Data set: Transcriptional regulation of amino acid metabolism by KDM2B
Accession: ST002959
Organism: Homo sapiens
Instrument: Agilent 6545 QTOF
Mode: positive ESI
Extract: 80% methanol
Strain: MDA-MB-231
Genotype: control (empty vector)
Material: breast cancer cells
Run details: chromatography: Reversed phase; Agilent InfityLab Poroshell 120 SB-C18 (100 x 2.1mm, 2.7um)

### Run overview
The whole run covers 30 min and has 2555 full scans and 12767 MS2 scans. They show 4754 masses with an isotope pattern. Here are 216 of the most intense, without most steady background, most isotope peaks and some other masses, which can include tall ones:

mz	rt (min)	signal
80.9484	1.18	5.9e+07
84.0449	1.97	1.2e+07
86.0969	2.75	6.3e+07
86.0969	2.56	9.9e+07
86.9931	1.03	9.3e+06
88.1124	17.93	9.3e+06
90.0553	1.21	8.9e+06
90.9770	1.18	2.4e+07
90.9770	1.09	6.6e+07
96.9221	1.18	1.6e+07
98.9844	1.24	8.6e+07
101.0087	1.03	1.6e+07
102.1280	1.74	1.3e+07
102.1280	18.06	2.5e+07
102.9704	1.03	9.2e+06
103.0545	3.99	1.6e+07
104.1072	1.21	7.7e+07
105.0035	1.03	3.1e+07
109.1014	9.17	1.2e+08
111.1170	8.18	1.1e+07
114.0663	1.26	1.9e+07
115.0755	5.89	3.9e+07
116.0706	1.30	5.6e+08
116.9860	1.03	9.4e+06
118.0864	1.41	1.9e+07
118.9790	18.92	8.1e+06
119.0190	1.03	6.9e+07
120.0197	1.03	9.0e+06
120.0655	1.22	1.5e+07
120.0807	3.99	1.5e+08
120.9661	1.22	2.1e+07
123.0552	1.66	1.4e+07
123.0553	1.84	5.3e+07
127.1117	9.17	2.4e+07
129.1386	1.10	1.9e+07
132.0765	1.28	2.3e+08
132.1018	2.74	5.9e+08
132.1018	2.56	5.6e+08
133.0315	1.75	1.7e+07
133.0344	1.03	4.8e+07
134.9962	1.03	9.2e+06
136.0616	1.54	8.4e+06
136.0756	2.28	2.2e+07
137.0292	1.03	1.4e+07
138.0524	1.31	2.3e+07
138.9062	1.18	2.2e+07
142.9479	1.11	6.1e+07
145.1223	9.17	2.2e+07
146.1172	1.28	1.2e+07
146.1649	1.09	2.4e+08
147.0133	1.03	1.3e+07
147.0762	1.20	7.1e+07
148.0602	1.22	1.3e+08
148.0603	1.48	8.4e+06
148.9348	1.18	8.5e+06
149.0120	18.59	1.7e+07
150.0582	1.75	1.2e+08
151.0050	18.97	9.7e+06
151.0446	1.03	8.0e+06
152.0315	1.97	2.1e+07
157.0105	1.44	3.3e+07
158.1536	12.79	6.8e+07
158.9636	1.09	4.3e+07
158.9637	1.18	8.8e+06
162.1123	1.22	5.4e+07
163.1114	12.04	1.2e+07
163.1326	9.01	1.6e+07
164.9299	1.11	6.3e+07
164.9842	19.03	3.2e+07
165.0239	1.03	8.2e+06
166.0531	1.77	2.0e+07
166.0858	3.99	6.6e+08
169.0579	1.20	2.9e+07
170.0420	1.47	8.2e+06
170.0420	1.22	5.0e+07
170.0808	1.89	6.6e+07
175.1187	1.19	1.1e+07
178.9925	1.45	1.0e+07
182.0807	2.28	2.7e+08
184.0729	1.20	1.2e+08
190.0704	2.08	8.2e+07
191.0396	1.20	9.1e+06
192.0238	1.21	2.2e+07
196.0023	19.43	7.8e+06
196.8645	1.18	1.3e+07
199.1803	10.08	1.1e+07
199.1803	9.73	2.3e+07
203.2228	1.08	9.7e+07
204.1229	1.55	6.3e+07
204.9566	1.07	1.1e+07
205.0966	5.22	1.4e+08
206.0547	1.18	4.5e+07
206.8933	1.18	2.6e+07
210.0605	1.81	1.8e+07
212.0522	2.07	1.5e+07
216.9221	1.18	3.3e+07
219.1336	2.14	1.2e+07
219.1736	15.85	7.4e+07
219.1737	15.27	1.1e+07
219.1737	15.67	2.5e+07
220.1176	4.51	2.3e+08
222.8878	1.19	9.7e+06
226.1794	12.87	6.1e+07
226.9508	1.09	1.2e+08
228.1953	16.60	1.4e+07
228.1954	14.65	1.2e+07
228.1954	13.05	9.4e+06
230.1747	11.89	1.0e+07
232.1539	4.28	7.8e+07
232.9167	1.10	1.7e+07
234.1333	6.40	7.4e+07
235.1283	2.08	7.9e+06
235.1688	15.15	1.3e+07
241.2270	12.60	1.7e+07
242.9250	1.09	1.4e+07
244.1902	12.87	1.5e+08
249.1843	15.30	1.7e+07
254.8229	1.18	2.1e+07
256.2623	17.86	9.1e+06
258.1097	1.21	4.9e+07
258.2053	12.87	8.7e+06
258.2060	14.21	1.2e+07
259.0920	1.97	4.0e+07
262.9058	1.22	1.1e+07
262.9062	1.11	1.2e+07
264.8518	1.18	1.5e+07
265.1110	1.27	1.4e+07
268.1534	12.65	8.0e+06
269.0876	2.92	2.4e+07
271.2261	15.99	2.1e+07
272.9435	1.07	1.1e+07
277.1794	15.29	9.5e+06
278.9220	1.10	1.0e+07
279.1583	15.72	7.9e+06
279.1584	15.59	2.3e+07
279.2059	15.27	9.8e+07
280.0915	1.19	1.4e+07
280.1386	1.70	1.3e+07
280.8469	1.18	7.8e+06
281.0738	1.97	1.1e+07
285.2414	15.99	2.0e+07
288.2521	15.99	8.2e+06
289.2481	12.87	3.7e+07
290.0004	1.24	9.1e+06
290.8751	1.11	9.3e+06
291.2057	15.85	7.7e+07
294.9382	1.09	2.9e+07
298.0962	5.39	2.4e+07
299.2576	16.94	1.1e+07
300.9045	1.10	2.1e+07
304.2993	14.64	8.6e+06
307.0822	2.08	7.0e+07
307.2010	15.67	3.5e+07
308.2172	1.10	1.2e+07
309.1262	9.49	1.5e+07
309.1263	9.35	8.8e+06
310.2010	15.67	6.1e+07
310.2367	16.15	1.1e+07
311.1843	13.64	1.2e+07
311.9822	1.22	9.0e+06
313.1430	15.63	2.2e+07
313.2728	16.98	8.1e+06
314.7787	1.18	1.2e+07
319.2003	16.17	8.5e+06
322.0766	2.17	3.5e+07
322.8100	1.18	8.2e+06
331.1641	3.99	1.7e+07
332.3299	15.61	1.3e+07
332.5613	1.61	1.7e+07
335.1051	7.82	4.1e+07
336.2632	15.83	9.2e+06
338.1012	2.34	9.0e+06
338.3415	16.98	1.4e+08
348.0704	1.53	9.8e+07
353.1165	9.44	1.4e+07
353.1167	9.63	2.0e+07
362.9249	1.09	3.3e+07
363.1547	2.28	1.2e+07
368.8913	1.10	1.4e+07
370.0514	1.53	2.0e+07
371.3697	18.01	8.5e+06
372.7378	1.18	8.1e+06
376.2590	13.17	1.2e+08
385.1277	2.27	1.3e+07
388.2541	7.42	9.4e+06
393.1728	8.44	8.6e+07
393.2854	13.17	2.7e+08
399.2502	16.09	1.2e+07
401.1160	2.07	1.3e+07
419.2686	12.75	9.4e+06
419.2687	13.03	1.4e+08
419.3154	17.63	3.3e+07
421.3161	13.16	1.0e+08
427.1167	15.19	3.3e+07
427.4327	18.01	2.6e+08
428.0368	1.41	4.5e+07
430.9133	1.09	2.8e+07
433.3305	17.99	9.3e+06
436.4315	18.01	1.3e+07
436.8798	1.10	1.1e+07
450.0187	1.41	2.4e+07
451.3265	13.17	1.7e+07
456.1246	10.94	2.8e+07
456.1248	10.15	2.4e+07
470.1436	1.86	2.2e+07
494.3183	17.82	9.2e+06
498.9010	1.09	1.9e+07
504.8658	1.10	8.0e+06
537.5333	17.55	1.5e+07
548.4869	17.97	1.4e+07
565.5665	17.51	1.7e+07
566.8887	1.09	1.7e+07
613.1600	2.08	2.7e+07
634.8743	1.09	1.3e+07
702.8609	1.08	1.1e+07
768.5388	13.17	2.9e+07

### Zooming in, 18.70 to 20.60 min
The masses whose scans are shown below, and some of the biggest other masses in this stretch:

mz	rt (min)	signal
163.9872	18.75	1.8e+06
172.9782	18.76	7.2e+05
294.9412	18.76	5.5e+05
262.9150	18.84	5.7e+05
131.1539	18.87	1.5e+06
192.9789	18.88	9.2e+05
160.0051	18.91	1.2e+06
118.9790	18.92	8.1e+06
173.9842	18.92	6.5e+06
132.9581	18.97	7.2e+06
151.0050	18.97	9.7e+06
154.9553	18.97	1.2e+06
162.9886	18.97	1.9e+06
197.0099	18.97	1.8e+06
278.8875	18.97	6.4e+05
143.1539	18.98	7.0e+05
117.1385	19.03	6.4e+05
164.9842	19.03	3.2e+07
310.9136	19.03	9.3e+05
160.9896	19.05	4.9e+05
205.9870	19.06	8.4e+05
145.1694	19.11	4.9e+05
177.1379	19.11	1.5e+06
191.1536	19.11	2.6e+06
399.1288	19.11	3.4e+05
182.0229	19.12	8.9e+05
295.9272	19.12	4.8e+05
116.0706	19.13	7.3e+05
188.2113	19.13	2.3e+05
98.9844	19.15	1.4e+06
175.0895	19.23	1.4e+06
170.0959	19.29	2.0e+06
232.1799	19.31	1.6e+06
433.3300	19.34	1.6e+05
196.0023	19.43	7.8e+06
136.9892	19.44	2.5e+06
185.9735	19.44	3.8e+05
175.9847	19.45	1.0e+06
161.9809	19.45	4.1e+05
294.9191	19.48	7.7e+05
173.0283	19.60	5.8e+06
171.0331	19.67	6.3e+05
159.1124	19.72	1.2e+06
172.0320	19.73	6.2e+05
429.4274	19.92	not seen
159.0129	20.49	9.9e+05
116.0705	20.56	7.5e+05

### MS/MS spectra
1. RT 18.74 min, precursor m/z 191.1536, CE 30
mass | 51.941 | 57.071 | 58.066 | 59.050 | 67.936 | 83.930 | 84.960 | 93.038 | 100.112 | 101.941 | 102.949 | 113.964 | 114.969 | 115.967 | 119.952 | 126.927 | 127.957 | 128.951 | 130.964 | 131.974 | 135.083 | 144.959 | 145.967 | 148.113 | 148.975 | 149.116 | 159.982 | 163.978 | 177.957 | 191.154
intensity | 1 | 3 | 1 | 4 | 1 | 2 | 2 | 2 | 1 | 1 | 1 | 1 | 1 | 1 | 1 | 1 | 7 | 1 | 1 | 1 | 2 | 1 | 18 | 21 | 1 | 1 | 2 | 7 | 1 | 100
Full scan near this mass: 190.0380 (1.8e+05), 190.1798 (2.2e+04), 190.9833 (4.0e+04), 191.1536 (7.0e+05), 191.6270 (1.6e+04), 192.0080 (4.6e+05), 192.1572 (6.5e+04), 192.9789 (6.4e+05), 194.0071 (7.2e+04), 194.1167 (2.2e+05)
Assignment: By mass alone: 148.113 C10H14N+, 100.112 C6H14N+.

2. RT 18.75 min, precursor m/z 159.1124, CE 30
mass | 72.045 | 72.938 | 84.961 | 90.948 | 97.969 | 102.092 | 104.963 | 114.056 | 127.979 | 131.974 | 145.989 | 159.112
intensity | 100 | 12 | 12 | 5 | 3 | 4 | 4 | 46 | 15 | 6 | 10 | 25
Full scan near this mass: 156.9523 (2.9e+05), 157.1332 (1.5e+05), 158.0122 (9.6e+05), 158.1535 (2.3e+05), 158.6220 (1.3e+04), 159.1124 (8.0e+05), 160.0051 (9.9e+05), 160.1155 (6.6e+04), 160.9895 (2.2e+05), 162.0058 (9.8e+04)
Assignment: [M+H]+ of C7H14N2O2; a weak lead is N,N-dimethylmorpholine-4-carboxamide, CN(C)C(=O)N1CCOCC1 or something close to it.
Structure candidates for C7H14N2O2 [M+H]+, most likely first:
- N,N-dimethylmorpholine-4-carboxamide, CN(C)C(=O)N1CCOCC1: 0.38
- other: 0.62
Annotated peaks:
- 72.045 C3H6NO+ (loss of C4H9NO)
- 114.056 C5H8NO2+ (loss of C2H7N)
- 159.112 precursor

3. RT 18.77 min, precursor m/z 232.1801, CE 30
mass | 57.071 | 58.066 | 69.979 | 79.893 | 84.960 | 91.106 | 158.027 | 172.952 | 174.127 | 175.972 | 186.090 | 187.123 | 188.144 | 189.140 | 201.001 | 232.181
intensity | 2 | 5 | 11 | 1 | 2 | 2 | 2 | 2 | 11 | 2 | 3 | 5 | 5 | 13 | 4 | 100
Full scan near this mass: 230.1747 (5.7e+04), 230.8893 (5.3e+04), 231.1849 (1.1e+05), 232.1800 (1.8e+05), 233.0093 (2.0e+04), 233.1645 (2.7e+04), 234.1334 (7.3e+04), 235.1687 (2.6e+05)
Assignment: Tentative composition C14H22N3+. A better scan would help confirm this.

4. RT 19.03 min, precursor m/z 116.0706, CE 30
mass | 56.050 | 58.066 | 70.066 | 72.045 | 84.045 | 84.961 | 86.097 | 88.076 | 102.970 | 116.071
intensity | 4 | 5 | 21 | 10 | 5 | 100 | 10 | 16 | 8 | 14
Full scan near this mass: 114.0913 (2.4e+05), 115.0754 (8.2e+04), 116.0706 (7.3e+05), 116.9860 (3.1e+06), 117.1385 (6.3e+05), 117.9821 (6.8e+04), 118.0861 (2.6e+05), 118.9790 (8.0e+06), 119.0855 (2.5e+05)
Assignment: C5H10NO2+; most likely C5H9NO2 as [M+H]+. No structure assigned. Much of the strong signal is not assigned to this ion.

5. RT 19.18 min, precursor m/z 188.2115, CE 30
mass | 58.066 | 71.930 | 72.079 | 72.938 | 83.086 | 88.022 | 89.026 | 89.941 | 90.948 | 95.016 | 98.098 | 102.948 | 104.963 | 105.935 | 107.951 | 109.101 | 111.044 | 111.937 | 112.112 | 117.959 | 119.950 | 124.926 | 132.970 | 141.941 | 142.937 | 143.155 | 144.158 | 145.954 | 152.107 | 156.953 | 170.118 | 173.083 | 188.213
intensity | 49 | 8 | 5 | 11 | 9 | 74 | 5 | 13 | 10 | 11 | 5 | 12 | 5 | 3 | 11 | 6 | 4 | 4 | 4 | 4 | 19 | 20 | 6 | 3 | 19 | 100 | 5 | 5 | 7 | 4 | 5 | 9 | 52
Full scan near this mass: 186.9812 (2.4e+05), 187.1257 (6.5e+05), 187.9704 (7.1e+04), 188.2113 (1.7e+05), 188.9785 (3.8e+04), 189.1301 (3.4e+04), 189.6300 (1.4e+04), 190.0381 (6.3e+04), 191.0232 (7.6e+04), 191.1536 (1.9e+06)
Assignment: Tentative composition C10H26N3+.

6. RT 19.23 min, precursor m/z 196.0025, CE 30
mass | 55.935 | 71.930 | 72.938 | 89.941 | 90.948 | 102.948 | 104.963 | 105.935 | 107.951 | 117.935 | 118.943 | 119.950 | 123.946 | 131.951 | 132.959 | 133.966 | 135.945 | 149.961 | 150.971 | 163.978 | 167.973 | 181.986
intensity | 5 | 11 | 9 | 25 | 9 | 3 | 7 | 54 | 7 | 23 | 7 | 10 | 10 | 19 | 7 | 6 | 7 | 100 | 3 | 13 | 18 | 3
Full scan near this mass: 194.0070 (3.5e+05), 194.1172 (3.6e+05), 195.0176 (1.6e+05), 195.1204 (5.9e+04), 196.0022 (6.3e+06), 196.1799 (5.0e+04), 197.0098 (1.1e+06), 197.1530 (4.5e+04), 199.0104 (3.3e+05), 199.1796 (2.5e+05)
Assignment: Reads as inorganic or metal-containing ion.

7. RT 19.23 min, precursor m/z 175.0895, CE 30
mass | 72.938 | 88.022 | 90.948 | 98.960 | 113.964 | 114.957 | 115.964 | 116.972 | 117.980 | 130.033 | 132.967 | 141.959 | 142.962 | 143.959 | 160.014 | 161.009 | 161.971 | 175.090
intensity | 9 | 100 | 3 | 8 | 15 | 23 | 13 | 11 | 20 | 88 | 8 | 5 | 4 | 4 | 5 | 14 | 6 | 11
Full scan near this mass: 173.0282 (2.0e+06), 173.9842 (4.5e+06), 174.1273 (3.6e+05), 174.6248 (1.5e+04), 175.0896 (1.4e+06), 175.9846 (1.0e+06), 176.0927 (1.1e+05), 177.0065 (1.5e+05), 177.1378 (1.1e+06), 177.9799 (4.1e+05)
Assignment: [M+H]+ of C7H14N2OS; best candidate, uncertain: N,N-dimethylmorpholine-4-carbothioamide, CN(C)C(=S)N1CCOCC1. A better scan would help confirm this.
Structure candidates for C7H14N2OS [M+H]+, most likely first:
- N,N-dimethylmorpholine-4-carbothioamide, CN(C)C(=S)N1CCOCC1: 0.60
- other: 0.40
Annotated peaks:
- 88.022 C3H6NS+ (loss of C4H9NO)
- 130.033 C5H8NOS+ (loss of C2H7N)
- 175.090 precursor

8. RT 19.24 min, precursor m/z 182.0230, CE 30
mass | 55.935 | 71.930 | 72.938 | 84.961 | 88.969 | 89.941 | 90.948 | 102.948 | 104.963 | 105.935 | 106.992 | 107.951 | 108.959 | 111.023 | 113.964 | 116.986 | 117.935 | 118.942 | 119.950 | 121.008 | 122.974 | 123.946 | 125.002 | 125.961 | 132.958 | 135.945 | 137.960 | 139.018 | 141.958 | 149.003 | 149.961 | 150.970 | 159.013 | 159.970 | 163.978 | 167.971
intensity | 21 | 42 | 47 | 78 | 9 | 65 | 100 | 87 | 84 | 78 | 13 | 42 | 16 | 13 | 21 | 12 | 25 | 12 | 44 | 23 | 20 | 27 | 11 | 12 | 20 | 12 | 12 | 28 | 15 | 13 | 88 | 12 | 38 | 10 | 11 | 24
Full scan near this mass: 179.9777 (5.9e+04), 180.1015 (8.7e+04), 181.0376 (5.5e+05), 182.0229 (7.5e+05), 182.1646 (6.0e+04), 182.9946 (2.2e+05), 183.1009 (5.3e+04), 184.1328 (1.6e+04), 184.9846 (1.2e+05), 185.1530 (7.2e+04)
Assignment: Reads as inorganic or metal-containing ion.

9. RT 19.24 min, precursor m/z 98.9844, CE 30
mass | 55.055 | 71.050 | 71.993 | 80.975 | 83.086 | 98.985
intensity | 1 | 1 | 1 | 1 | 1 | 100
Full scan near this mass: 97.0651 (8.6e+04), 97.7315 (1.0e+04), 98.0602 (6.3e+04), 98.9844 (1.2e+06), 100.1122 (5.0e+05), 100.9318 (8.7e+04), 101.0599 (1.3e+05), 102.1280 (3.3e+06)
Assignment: Tentative composition C2H4KO2+. May be an in-source fragment.

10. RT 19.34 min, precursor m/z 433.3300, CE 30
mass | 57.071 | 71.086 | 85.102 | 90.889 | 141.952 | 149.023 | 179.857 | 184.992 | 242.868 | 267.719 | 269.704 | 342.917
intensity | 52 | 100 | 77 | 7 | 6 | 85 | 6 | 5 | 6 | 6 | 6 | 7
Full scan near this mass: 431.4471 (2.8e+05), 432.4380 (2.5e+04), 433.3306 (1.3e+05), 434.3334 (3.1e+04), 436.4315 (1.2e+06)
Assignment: C27H45O4+; most likely C27H44O4 as [M+H]+. No structure assigned. Likely class: Benzene and substituted derivatives.
Structure candidates for C27H44O4 [M+H]+, most likely first:
- CC(C)CCCCCCCOC(=O)c1ccccc1C(=O)OCCCCCCC(C)C: 0.14
- 2-O-decyl 1-O-nonyl benzene-1,2-dicarboxylate, CCCCCCCCCCOC(=O)c1ccccc1C(=O)OCCCCCCCCC: 0.09
- other: 0.77
Annotated peaks:
- 57.071 C4H9+
- 71.086 C5H11+
- 85.102 C6H13+
- 149.023 C8H5O3+

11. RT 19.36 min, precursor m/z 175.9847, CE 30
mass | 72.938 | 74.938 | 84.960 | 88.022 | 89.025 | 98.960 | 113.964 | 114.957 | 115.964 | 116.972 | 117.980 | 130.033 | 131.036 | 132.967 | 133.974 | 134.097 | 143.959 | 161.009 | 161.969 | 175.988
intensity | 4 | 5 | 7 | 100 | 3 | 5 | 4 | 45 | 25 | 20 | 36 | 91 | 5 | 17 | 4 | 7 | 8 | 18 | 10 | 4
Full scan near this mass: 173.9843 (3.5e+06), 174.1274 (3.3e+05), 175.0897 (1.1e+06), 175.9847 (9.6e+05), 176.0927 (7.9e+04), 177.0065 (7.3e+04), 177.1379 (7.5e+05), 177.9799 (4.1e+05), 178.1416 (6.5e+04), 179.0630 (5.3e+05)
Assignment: Reads as inorganic or metal-containing ion. A better scan would help confirm this.

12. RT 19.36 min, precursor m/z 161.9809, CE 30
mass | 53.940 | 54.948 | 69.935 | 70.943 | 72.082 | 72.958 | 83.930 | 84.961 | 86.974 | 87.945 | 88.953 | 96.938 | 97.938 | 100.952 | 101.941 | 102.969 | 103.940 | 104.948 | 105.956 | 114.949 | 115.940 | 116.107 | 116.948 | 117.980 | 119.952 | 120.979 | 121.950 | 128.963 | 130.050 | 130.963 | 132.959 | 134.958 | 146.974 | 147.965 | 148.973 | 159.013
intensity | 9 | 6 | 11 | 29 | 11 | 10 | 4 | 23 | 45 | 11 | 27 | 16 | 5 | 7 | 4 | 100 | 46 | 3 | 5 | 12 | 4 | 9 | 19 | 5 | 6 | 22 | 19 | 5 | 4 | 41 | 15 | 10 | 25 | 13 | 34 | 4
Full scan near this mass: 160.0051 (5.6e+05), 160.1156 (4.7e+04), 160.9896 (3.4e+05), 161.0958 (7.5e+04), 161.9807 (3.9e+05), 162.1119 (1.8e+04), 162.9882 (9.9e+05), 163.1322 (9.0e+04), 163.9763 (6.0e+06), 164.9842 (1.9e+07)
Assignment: Reads as inorganic or metal-containing ion.

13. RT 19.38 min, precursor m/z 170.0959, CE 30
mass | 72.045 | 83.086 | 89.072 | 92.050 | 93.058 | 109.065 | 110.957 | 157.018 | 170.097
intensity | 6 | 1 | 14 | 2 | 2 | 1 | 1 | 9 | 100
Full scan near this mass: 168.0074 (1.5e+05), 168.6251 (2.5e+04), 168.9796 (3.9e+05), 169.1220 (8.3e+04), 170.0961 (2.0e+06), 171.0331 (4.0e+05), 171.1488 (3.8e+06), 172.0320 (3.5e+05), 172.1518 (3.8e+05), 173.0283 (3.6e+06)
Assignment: The ion is C12H12N+.

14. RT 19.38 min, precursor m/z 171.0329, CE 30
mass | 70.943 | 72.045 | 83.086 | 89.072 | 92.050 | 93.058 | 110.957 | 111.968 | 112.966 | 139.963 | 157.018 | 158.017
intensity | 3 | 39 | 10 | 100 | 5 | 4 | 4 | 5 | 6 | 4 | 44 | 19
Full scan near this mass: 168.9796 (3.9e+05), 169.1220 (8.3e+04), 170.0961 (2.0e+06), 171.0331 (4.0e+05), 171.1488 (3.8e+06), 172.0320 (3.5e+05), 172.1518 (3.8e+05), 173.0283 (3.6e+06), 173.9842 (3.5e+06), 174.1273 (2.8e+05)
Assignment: Unknown. The spectrum may be mixed.

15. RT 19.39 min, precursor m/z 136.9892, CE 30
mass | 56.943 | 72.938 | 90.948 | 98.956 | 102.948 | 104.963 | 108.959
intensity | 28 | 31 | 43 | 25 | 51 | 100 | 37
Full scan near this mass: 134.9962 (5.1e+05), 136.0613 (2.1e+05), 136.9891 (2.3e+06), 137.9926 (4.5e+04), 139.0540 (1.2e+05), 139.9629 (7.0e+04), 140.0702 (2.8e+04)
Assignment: Reads as inorganic or metal-containing ion.

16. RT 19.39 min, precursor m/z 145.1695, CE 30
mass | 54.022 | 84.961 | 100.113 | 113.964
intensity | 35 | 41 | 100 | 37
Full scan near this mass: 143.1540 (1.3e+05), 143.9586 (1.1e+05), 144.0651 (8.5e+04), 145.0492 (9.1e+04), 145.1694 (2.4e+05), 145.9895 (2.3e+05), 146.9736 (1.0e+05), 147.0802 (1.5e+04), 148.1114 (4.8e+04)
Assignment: C8H21N2+; most likely C8H20N2 as [M+H]+. No structure assigned.

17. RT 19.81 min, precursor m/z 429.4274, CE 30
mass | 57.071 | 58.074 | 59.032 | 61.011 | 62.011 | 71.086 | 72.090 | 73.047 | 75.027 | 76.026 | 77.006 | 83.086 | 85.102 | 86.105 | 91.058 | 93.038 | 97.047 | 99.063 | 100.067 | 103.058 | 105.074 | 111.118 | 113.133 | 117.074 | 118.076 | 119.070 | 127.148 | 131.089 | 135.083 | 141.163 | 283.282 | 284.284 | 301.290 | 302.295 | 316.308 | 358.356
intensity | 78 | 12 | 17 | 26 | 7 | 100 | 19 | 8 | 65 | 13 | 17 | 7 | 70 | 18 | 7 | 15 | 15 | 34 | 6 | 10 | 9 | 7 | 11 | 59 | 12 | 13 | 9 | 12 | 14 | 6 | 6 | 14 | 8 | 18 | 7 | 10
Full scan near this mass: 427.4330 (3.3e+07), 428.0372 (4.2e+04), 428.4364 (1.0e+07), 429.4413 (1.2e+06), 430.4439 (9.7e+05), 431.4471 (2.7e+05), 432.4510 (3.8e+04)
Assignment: By mass alone: 119.070 C5H11O3+, 113.133 C8H17+, 111.118 C8H15+, 85.102 C6H13+, 83.086 C6H11+, 71.086 C5H11+.

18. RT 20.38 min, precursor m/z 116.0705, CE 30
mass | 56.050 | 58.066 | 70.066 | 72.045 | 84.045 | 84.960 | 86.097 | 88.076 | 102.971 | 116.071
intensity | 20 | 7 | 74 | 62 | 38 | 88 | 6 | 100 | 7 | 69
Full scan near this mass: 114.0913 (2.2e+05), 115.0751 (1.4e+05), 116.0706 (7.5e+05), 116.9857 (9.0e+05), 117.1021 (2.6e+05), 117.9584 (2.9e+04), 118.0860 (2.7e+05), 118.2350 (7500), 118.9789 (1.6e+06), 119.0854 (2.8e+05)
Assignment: C5H10NO2+; most likely C5H9NO2 as [M+H]+. No structure assigned.
Annotated peaks:
- 56.050 C3H6N+ (loss of C2H4O2)
- 58.066 C3H8N+ (loss of C2H2O2)
- 70.066 C4H8N+ (loss of CH2O2)
- 72.045 C3H6NO+ (loss of C2H4O)
- 84.045 C4H6NO+ (loss of CH4O)
- 88.076 C4H10NO+ (loss of CO)
- 116.071 precursor

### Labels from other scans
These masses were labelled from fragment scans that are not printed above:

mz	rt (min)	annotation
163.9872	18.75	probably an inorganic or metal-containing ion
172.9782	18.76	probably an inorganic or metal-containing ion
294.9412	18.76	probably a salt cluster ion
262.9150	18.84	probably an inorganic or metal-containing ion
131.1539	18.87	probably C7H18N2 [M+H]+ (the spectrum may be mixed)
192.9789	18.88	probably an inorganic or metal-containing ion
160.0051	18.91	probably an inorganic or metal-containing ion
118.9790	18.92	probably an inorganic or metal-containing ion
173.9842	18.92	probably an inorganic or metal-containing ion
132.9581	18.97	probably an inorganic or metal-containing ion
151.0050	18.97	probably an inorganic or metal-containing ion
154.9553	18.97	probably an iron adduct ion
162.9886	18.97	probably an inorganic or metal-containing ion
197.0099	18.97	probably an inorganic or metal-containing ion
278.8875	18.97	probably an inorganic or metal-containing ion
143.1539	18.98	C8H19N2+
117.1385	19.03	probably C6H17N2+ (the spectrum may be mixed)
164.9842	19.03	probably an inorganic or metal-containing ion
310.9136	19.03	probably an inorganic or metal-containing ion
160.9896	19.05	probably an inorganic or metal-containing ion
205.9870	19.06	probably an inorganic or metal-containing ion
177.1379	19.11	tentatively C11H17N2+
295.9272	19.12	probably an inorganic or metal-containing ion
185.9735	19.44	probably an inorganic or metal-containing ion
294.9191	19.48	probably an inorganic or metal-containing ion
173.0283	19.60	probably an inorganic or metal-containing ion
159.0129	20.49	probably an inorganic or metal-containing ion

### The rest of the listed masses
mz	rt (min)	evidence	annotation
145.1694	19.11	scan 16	probably C8H20N2 [M+H]+
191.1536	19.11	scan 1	unknown
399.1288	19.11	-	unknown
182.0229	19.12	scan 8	probably an inorganic or metal-containing ion
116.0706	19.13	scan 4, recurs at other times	probably C5H9NO2 [M+H]+ (the spectrum may be mixed) (perhaps background, or a peak's tail)
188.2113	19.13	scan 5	tentatively C10H26N3+
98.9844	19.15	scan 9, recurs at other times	tentatively C2H4KO2+ (perhaps background, or a peak's tail)
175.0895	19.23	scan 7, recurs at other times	tentatively N,N-dimethylmorpholine-4-carbothioamide, C7H14N2OS [M+H]+ (perhaps background, or a peak's tail)
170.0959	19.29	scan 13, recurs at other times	probably C12H12N+ (perhaps background, or a peak's tail)
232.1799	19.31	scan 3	tentatively C14H22N3+
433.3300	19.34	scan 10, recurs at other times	probably C27H44O4 [M+H]+ (perhaps background, or a peak's tail)
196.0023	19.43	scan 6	probably an inorganic or metal-containing ion
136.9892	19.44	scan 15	probably an inorganic or metal-containing ion
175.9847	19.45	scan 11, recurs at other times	probably an inorganic or metal-containing ion (perhaps background, or a peak's tail)
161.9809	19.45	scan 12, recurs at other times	probably an inorganic or metal-containing ion (perhaps background, or a peak's tail)
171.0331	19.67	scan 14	unknown
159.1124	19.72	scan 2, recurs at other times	tentatively N,N-dimethylmorpholine-4-carboxamide or an isomer, C7H14N2O2 [M+H]+ (perhaps background, or a peak's tail)
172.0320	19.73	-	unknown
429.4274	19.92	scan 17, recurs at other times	unknown (perhaps background, or a peak's tail)
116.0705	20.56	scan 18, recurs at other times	probably C5H9NO2 [M+H]+ (perhaps background, or a peak's tail)